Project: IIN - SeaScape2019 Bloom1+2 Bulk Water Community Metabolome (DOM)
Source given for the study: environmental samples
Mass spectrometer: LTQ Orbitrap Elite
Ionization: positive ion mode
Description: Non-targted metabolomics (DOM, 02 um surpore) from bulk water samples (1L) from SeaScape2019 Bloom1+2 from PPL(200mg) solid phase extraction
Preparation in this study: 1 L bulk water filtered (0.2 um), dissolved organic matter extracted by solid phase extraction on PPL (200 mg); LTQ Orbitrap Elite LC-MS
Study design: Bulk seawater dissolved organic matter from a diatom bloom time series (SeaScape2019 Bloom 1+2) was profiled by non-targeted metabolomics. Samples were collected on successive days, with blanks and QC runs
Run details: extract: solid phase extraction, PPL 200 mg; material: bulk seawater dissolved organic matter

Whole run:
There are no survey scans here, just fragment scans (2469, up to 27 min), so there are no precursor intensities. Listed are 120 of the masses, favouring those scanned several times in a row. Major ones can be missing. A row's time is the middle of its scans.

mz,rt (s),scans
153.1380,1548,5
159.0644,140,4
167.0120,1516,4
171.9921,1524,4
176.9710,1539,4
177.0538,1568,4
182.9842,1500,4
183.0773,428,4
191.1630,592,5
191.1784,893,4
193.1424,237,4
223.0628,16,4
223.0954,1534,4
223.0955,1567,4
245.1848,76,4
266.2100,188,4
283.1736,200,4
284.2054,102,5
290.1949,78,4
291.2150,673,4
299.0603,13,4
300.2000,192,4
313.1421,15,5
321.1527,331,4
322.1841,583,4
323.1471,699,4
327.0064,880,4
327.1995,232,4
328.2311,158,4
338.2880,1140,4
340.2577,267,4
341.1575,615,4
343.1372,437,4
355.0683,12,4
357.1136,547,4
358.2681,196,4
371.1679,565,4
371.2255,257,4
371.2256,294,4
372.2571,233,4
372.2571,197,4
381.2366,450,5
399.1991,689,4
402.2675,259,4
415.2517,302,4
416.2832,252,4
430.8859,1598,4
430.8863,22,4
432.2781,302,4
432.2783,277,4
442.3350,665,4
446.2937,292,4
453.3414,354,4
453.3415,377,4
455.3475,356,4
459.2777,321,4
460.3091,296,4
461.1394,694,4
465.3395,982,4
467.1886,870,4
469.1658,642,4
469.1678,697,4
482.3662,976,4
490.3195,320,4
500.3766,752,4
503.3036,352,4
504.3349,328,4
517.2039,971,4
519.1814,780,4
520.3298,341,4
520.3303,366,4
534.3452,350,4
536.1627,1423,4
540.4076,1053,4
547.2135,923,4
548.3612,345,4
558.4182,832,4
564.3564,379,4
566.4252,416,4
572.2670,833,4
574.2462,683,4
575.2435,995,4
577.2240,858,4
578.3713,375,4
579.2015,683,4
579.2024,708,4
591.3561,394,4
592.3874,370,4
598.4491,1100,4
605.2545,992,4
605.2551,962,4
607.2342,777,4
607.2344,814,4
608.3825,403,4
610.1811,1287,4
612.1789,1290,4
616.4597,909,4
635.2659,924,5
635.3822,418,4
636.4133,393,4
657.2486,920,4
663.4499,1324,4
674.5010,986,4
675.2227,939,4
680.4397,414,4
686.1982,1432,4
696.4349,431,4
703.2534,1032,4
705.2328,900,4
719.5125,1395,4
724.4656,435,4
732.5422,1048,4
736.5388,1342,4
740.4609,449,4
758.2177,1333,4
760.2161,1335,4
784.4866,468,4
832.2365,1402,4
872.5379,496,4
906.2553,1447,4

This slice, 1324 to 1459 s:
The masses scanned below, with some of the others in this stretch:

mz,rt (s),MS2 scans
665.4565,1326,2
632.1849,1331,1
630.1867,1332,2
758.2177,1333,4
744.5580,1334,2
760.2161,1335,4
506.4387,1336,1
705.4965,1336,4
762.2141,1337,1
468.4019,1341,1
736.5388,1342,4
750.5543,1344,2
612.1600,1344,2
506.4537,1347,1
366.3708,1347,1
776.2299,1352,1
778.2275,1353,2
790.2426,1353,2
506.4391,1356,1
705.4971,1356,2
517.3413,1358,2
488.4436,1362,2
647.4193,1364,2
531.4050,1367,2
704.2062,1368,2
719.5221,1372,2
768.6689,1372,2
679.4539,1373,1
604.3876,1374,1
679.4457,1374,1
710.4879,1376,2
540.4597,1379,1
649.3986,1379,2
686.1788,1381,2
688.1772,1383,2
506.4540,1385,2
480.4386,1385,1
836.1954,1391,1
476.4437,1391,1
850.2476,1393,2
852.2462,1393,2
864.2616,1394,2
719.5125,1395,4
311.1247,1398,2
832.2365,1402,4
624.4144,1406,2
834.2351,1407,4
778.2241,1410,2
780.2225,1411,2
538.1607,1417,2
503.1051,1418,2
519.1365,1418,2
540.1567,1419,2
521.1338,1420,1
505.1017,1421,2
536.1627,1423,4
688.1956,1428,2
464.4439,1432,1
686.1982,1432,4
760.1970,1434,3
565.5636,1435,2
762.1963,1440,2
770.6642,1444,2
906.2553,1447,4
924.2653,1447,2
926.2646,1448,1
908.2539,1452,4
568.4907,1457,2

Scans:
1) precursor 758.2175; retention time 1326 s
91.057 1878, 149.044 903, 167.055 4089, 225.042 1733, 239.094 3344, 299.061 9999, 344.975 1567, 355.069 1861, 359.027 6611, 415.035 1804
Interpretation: Reads as siloxane background ion. Estimated probability 0.95.

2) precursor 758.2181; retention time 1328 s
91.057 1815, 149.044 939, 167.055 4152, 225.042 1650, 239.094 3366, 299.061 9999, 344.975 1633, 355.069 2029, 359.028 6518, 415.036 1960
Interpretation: Reads as siloxane background ion. Estimated probability 0.95.

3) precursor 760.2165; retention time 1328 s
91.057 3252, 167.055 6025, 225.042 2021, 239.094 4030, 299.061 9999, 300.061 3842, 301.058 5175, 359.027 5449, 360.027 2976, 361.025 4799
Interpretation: Reads as siloxane background ion. Estimated probability 0.95.

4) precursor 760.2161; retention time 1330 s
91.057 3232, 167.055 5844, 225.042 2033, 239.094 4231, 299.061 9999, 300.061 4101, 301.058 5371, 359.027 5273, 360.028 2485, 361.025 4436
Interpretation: Reads as siloxane background ion. Estimated probability 0.95.

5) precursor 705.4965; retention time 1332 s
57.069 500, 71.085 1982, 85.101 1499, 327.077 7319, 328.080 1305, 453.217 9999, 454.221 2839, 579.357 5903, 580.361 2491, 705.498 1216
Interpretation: Ion C45H70O4P+, likely [M+H]+ of C45H69O4P; structure open. Estimated probability 0.72. Likely class: Organic phosphoric acids and derivatives.
Ranked candidates for C45H69O4P [M+H]+:
  tris(4-nonylphenyl) phosphate, CCCCCCCCCc1ccc(OP(=O)(Oc2ccc(CCCCCCCCC)cc2)Oc2ccc(CCCCCCCCC)cc2)cc1 9%
  tris(2-nonylphenyl) phosphate, CCCCCCCCCc1ccccc1OP(=O)(Oc1ccccc1CCCCCCCCC)Oc1ccccc1CCCCCCCCC 8%
  tris[2-(7-methyloctyl)phenyl] phosphate, CC(C)CCCCCCc1ccccc1OP(=O)(Oc1ccccc1CCCCCCC(C)C)Oc1ccccc1CCCCCCC(C)C 4%
  something else 79%
Peak formulas, by exact mass:
  m/z 57.069 C4H9+
  m/z 71.085 C5H11+
  m/z 85.101 C6H13+
  m/z 327.077 C18H16O4P+
  m/z 453.217 C27H34O4P+
  m/z 579.357 C36H52O4P+
  m/z 705.498 C45H70O4P+ (precursor)

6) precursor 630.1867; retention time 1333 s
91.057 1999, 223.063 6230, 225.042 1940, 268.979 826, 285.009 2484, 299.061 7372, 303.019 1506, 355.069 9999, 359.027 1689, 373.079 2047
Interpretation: Reads as siloxane background ion. Estimated probability 0.95.

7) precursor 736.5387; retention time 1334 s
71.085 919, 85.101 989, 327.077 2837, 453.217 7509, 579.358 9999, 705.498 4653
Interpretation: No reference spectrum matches. Tentative formulas, best first: C46H75NO4P+ 0.09. Losses from the precursor: CH5N to 705.498. Fragments with one fitting formula: 85.101 C6H13+, 71.085 C5H11+.

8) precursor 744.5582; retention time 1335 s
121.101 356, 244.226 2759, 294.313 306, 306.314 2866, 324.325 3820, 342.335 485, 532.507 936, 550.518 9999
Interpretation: Ion C41H78NO10+, likely [M+H]+ of C41H77NO10; structure open. Estimated probability 0.89. Likely class: Sphingolipids.
Ranked candidates for C41H77NO10 [M+H]+:
  CCCCCCCCCCCCC(O)C(=O)NC(COC1OC(C(=O)O)C(O)C(O)C1O)C(O)CCCCCCCCCC1CC1CCCCCC 50%
  something else 50%
Peak formulas, by exact mass:
  m/z 244.226 C14H30NO2+
  m/z 306.314 C21H40N+
  m/z 324.325 C21H42NO+
  m/z 342.335 C21H44NO2+
  m/z 532.507 C35H66NO2+
  m/z 550.518 C35H68NO3+

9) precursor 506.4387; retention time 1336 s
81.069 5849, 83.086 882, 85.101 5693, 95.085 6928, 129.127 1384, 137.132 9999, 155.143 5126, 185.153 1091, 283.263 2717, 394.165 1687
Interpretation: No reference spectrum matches. Tentative formulas, best first: C28H60NO6+ 0.80. Top candidate: [M+NH4]+ of C28H56O6. Under C28H60NO6+: assigned ions: 185.153 C11H21O2+, 155.143 C10H19O+, 137.132 C10H17+, 129.127 C8H17O+, 95.085 C7H11+, 85.101 C6H13+, 83.086 C6H11+, 81.069 C6H9+.

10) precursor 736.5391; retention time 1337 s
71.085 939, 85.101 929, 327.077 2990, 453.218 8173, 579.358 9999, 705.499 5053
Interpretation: Ion formula probably C46H75NO4P+. Another ion of the same compound would help confirm this. Estimated probability 0.53.
Peak formulas, by exact mass:
  m/z 71.085 C5H11+
  m/z 85.101 C6H13+
  m/z 327.077 C18H16O4P+
  m/z 453.218 C27H34O4P+
  m/z 579.358 C36H52O4P+
  m/z 705.499 C45H70O4P+ (CH5N lost)

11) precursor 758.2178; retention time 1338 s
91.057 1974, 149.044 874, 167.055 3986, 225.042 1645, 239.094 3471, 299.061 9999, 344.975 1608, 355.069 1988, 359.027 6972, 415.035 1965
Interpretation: Reads as siloxane background ion. Estimated probability 0.95.

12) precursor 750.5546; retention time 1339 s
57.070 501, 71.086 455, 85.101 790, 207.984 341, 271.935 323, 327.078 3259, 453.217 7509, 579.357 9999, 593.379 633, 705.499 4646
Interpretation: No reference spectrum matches. Formula: undetermined. Losses from the precursor: C2H7N to 705.499. Fragments with one fitting formula: 85.101 C6H13+, 57.070 C4H9+.

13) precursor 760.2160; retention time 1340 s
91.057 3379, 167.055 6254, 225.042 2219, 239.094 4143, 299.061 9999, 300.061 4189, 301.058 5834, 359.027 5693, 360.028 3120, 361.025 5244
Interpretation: Reads as siloxane background ion. Estimated probability 0.95.

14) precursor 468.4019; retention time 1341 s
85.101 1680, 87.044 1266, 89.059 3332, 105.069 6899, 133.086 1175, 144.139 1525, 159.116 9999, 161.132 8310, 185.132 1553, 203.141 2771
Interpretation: Ion formula probably C28H54NO4+. Estimated probability 0.79.
Peak formulas, by exact mass:
  m/z 85.101 C6H13+
  m/z 87.044 C4H7O2+
  m/z 105.069 C8H9+
  m/z 144.139 C8H18NO+
  m/z 159.116 C12H15+
  m/z 161.132 C12H17+
  m/z 185.132 C14H17+

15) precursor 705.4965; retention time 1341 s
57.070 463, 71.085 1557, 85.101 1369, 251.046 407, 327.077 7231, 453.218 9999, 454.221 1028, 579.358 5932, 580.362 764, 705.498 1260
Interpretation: Ion formula probably C45H70O4P+. Estimated probability 0.67.
Ranked candidates for C45H69O4P [M+H]+:
  tris(2-nonylphenyl) phosphate, CCCCCCCCCc1ccccc1OP(=O)(Oc1ccccc1CCCCCCCCC)Oc1ccccc1CCCCCCCCC 9%
  tris[2-(7-methyloctyl)phenyl] phosphate, CC(C)CCCCCCc1ccccc1OP(=O)(Oc1ccccc1CCCCCCC(C)C)Oc1ccccc1CCCCCCC(C)C 7%
  tris(4-nonylphenyl) phosphate, CCCCCCCCCc1ccc(OP(=O)(Oc2ccc(CCCCCCCCC)cc2)Oc2ccc(CCCCCCCCC)cc2)cc1 7%
  CCCCCCC(C)(C)c1ccc(OP(=O)(Oc2ccc(C(C)(C)CCCCCC)cc2)Oc2ccc(C(C)(C)CCCCCC)cc2)cc1 (in silico) 4%
  something else 73%
Peak formulas, by exact mass:
  m/z 57.070 C4H9+
  m/z 71.085 C5H11+
  m/z 85.101 C6H13+
  m/z 251.046 C12H12O4P+
  m/z 327.077 C18H16O4P+
  m/z 453.218 C27H34O4P+
  m/z 579.358 C36H52O4P+
  m/z 705.498 C45H70O4P+ (precursor)

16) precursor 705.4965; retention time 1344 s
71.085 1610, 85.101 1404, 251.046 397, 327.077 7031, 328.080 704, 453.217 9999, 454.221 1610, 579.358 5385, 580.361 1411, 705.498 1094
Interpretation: Ion C45H70O4P+, likely [M+H]+ of C45H69O4P; structure open. Estimated probability 0.72.
Ranked candidates for C45H69O4P [M+H]+:
  tris(4-nonylphenyl) phosphate, CCCCCCCCCc1ccc(OP(=O)(Oc2ccc(CCCCCCCCC)cc2)Oc2ccc(CCCCCCCCC)cc2)cc1 9%
  tris(2-nonylphenyl) phosphate, CCCCCCCCCc1ccccc1OP(=O)(Oc1ccccc1CCCCCCCCC)Oc1ccccc1CCCCCCCCC 8%
  tris[2-(7-methyloctyl)phenyl] phosphate, CC(C)CCCCCCc1ccccc1OP(=O)(Oc1ccccc1CCCCCCC(C)C)Oc1ccccc1CCCCCCC(C)C 4%
  something else 79%
Peak formulas, by exact mass:
  m/z 71.085 C5H11+
  m/z 85.101 C6H13+
  m/z 327.077 C18H16O4P+
  m/z 453.217 C27H34O4P+
  m/z 579.358 C36H52O4P+
  m/z 705.498 C45H70O4P+ (precursor)

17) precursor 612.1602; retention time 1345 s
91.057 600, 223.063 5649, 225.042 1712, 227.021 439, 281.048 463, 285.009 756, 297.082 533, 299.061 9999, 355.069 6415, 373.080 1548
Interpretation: Reads as siloxane background ion. Estimated probability 0.95.

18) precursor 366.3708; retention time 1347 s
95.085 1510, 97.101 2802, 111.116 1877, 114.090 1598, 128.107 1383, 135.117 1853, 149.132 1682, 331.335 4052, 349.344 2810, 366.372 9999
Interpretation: Ion C24H48NO+, likely [M+H]+ of C24H47NO; structure open. Estimated probability 0.94. Likely class: Fatty Acyls.
Peak formulas, by exact mass:
  m/z 95.085 C7H11+
  m/z 97.101 C7H13+
  m/z 111.116 C8H15+
  m/z 114.090 C6H12NO+
  m/z 128.107 C7H14NO+
  m/z 135.117 C10H15+
  m/z 149.132 C11H17+
  m/z 331.335 C24H43+ (H2O + NH3 lost)
  m/z 349.344 C24H45O+ (NH3 lost)
  m/z 366.372 C24H48NO+ (precursor)

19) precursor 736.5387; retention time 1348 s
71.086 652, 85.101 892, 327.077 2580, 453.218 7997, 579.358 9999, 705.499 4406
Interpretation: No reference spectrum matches. Tentative formulas, best first: C46H75NO4P+ 0.12. Losses from the precursor: CH5N to 705.499. Fragments with one fitting formula: 85.101 C6H13+, 71.086 C5H11+.

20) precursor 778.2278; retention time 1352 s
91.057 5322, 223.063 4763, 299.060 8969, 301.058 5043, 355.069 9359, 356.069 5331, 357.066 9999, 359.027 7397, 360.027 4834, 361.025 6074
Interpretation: Reads as siloxane background ion. Estimated probability 0.95.

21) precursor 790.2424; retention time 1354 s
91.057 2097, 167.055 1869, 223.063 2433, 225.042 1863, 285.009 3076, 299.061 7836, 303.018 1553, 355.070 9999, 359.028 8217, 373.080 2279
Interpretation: Reads as siloxane background ion. Estimated probability 0.95.

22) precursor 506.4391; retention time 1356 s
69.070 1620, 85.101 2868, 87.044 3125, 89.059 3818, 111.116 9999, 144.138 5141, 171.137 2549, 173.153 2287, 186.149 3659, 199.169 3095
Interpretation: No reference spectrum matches. Tentative formulas, best first: C28H60NO6+ 0.88. Under C28H60NO6+: fragment formulas: 199.169 C12H23O2+, 186.149 C10H20NO2+, 173.153 C10H21O2+, 171.137 C10H19O2+, 111.116 C8H15+, 87.044 C4H7O2+, 85.101 C6H13+, 69.070 C5H9+.

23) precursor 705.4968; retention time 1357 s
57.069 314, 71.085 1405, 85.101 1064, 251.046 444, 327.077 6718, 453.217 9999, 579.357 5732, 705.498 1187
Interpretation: Ion formula probably C45H70O4P+. Estimated probability 0.67.
Ranked candidates for C45H69O4P [M+H]+:
  tris(2-nonylphenyl) phosphate, CCCCCCCCCc1ccccc1OP(=O)(Oc1ccccc1CCCCCCCCC)Oc1ccccc1CCCCCCCCC 9%
  tris[2-(7-methyloctyl)phenyl] phosphate, CC(C)CCCCCCc1ccccc1OP(=O)(Oc1ccccc1CCCCCCC(C)C)Oc1ccccc1CCCCCCC(C)C 7%
  tris(4-nonylphenyl) phosphate, CCCCCCCCCc1ccc(OP(=O)(Oc2ccc(CCCCCCCCC)cc2)Oc2ccc(CCCCCCCCC)cc2)cc1 7%
  CCCCCCC(C)(C)c1ccc(OP(=O)(Oc2ccc(C(C)(C)CCCCCC)cc2)Oc2ccc(C(C)(C)CCCCCC)cc2)cc1 (in silico) 4%
  something else 73%
Peak formulas, by exact mass:
  m/z 71.085 C5H11+
  m/z 85.101 C6H13+
  m/z 251.046 C12H12O4P+
  m/z 327.077 C18H16O4P+
  m/z 453.217 C27H34O4P+
  m/z 579.357 C36H52O4P+
  m/z 705.498 C45H70O4P+ (precursor)

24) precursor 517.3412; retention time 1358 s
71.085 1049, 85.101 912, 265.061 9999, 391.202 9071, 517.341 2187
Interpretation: Ion formula probably C31H50O4P+. Estimated probability 0.88. Likely class: Organic phosphoric acids and derivatives.
Peak formulas, by exact mass:
  m/z 71.085 C5H11+
  m/z 85.101 C6H13+
  m/z 265.061 C13H14O4P+
  m/z 391.202 C22H32O4P+
  m/z 517.341 C31H50O4P+ (precursor)

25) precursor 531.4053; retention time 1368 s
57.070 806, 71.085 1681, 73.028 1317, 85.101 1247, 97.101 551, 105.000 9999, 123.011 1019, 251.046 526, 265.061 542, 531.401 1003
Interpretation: [M+H]+ of C30H58O5S; probably CCCCCCCCCCCCOC(=O)CCSCCC(=O)OCCCCCCC(O)CCCCC or a near isomer. Estimated probability 0.85.
Peak formulas, by exact mass:
  m/z 57.070 C4H9+
  m/z 71.085 C5H11+
  m/z 73.028 C3H5O2+
  m/z 85.101 C6H13+
  m/z 97.101 C7H13+
  m/z 105.000 C3H5O2S+
  m/z 123.011 C3H7O3S+
  m/z 531.401 C30H59O5S+ (precursor)

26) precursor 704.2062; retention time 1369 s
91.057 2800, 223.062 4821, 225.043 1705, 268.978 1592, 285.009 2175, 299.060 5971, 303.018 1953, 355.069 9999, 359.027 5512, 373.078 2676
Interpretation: Reads as siloxane background ion. Estimated probability 0.95.

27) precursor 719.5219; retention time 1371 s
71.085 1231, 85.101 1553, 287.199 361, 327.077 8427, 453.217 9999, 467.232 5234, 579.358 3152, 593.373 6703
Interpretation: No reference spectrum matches. Formula: undetermined. Fragments with one fitting formula: 85.101 C6H13+, 71.085 C5H11+.

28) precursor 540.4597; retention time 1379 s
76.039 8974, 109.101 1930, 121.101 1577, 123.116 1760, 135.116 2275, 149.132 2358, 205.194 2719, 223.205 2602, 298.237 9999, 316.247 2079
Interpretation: Composition C32H62NO5+; not identified further. Estimated probability 1.00.
Peak formulas, by exact mass:
  m/z 76.039 C2H6NO2+
  m/z 109.101 C8H13+
  m/z 121.101 C9H13+
  m/z 123.116 C9H15+
  m/z 135.116 C10H15+
  m/z 149.132 C11H17+
  m/z 205.194 C15H25+
  m/z 223.205 C15H27O+
  m/z 298.237 C17H32NO3+
  m/z 316.247 C17H34NO4+

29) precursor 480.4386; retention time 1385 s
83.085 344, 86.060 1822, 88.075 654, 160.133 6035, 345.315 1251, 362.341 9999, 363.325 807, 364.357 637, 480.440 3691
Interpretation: Ion formula probably C30H58NO3+. Estimated probability 0.53.
Peak formulas, by exact mass:
  m/z 86.060 C4H8NO+
  m/z 88.075 C4H10NO+
  m/z 160.133 C8H18NO2+
  m/z 362.341 C24H44NO+
  m/z 363.325 C24H43O2+
  m/z 364.357 C24H46NO+
  m/z 480.440 C30H58NO3+ (precursor)

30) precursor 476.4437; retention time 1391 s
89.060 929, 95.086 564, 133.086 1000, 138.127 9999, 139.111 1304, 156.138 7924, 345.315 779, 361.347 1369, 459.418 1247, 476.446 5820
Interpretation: Ion formula probably C31H58NO2+. Estimated probability 0.84.
Peak formulas, by exact mass:
  m/z 95.086 C7H11+
  m/z 138.127 C9H16N+
  m/z 139.111 C9H15O+
  m/z 156.138 C9H18NO+
  m/z 345.315 C24H41O+
  m/z 361.347 C25H45O+
  m/z 459.418 C31H55O2+ (NH3 lost)
  m/z 476.446 C31H58NO2+ (precursor)

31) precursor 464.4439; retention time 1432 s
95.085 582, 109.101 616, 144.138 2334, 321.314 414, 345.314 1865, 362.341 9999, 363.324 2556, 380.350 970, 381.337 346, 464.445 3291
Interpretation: Ion formula probably C30H58NO2+. Estimated probability 0.80.
Peak formulas, by exact mass:
  m/z 95.085 C7H11+
  m/z 109.101 C8H13+
  m/z 144.138 C8H18NO+
  m/z 321.314 C22H41O+
  m/z 362.341 C24H44NO+
  m/z 363.324 C24H43O2+
  m/z 380.350 C24H46NO2+ (C6H12 lost)
  m/z 464.445 C30H58NO2+ (precursor)

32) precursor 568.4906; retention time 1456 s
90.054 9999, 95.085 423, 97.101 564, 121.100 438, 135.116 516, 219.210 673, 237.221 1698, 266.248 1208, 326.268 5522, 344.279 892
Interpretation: Composition C34H66NO5+; not identified further. Estimated probability 1.00.
Peak formulas, by exact mass:
  m/z 90.054 C3H8NO2+
  m/z 95.085 C7H11+
  m/z 97.101 C7H13+
  m/z 121.100 C9H13+
  m/z 135.116 C10H15+
  m/z 219.210 C16H27+
  m/z 237.221 C16H29O+
  m/z 266.248 C17H32NO+
  m/z 326.268 C19H36NO3+
  m/z 344.279 C19H38NO4+

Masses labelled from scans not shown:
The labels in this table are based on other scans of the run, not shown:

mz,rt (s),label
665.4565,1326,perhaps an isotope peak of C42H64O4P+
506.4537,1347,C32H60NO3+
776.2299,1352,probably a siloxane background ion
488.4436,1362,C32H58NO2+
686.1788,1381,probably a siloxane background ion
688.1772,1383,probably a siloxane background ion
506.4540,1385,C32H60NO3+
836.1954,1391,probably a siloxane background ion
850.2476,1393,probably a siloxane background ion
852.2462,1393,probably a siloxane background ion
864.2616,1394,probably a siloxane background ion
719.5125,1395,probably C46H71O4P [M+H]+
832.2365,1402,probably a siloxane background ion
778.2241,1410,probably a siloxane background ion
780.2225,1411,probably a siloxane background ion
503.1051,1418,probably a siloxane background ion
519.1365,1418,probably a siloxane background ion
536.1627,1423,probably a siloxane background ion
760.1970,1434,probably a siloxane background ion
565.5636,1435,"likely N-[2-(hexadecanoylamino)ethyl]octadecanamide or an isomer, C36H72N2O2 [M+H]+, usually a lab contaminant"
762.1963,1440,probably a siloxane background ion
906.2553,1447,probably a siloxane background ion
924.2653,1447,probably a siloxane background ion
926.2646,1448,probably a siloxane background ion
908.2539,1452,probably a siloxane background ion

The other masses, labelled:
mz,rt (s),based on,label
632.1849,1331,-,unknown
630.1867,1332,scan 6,probably a siloxane background ion
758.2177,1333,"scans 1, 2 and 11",probably a siloxane background ion
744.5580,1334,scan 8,probably C41H77NO10 [M+H]+
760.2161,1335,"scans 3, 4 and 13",probably a siloxane background ion
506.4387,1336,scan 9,unknown
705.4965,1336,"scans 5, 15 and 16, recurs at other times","probably C45H69O4P [M+H]+ (perhaps background, or a peak's tail)"
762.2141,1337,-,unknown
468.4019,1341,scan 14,tentatively C28H54NO4+
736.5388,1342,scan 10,tentatively C46H75NO4P+
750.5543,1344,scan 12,unknown
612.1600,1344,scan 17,probably a siloxane background ion
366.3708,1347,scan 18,probably C24H47NO [M+H]+
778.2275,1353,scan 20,probably a siloxane background ion
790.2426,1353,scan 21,probably a siloxane background ion
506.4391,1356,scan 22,unknown
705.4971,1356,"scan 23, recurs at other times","tentatively C45H70O4P+ (perhaps background, or a peak's tail)"
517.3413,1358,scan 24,tentatively C31H50O4P+
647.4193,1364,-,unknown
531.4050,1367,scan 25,"likely CCCCCCCCCCCCOC(=O)CCSCCC(=O)OCCCCCCC(O)CCCCC or an isomer, C30H58O5S [M+H]+, usually a lab contaminant"
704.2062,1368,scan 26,probably a siloxane background ion
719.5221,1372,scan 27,unknown
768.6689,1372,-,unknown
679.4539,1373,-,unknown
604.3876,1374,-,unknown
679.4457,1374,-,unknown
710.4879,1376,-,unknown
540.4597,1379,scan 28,C32H62NO5+
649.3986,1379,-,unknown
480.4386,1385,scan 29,tentatively C30H58NO3+
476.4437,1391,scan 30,tentatively C31H58NO2+
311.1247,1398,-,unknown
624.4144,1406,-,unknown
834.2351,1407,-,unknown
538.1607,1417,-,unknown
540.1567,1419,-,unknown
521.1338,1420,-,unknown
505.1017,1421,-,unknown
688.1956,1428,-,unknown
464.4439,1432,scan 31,tentatively C30H58NO2+
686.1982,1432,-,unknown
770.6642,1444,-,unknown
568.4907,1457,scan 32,C34H66NO5+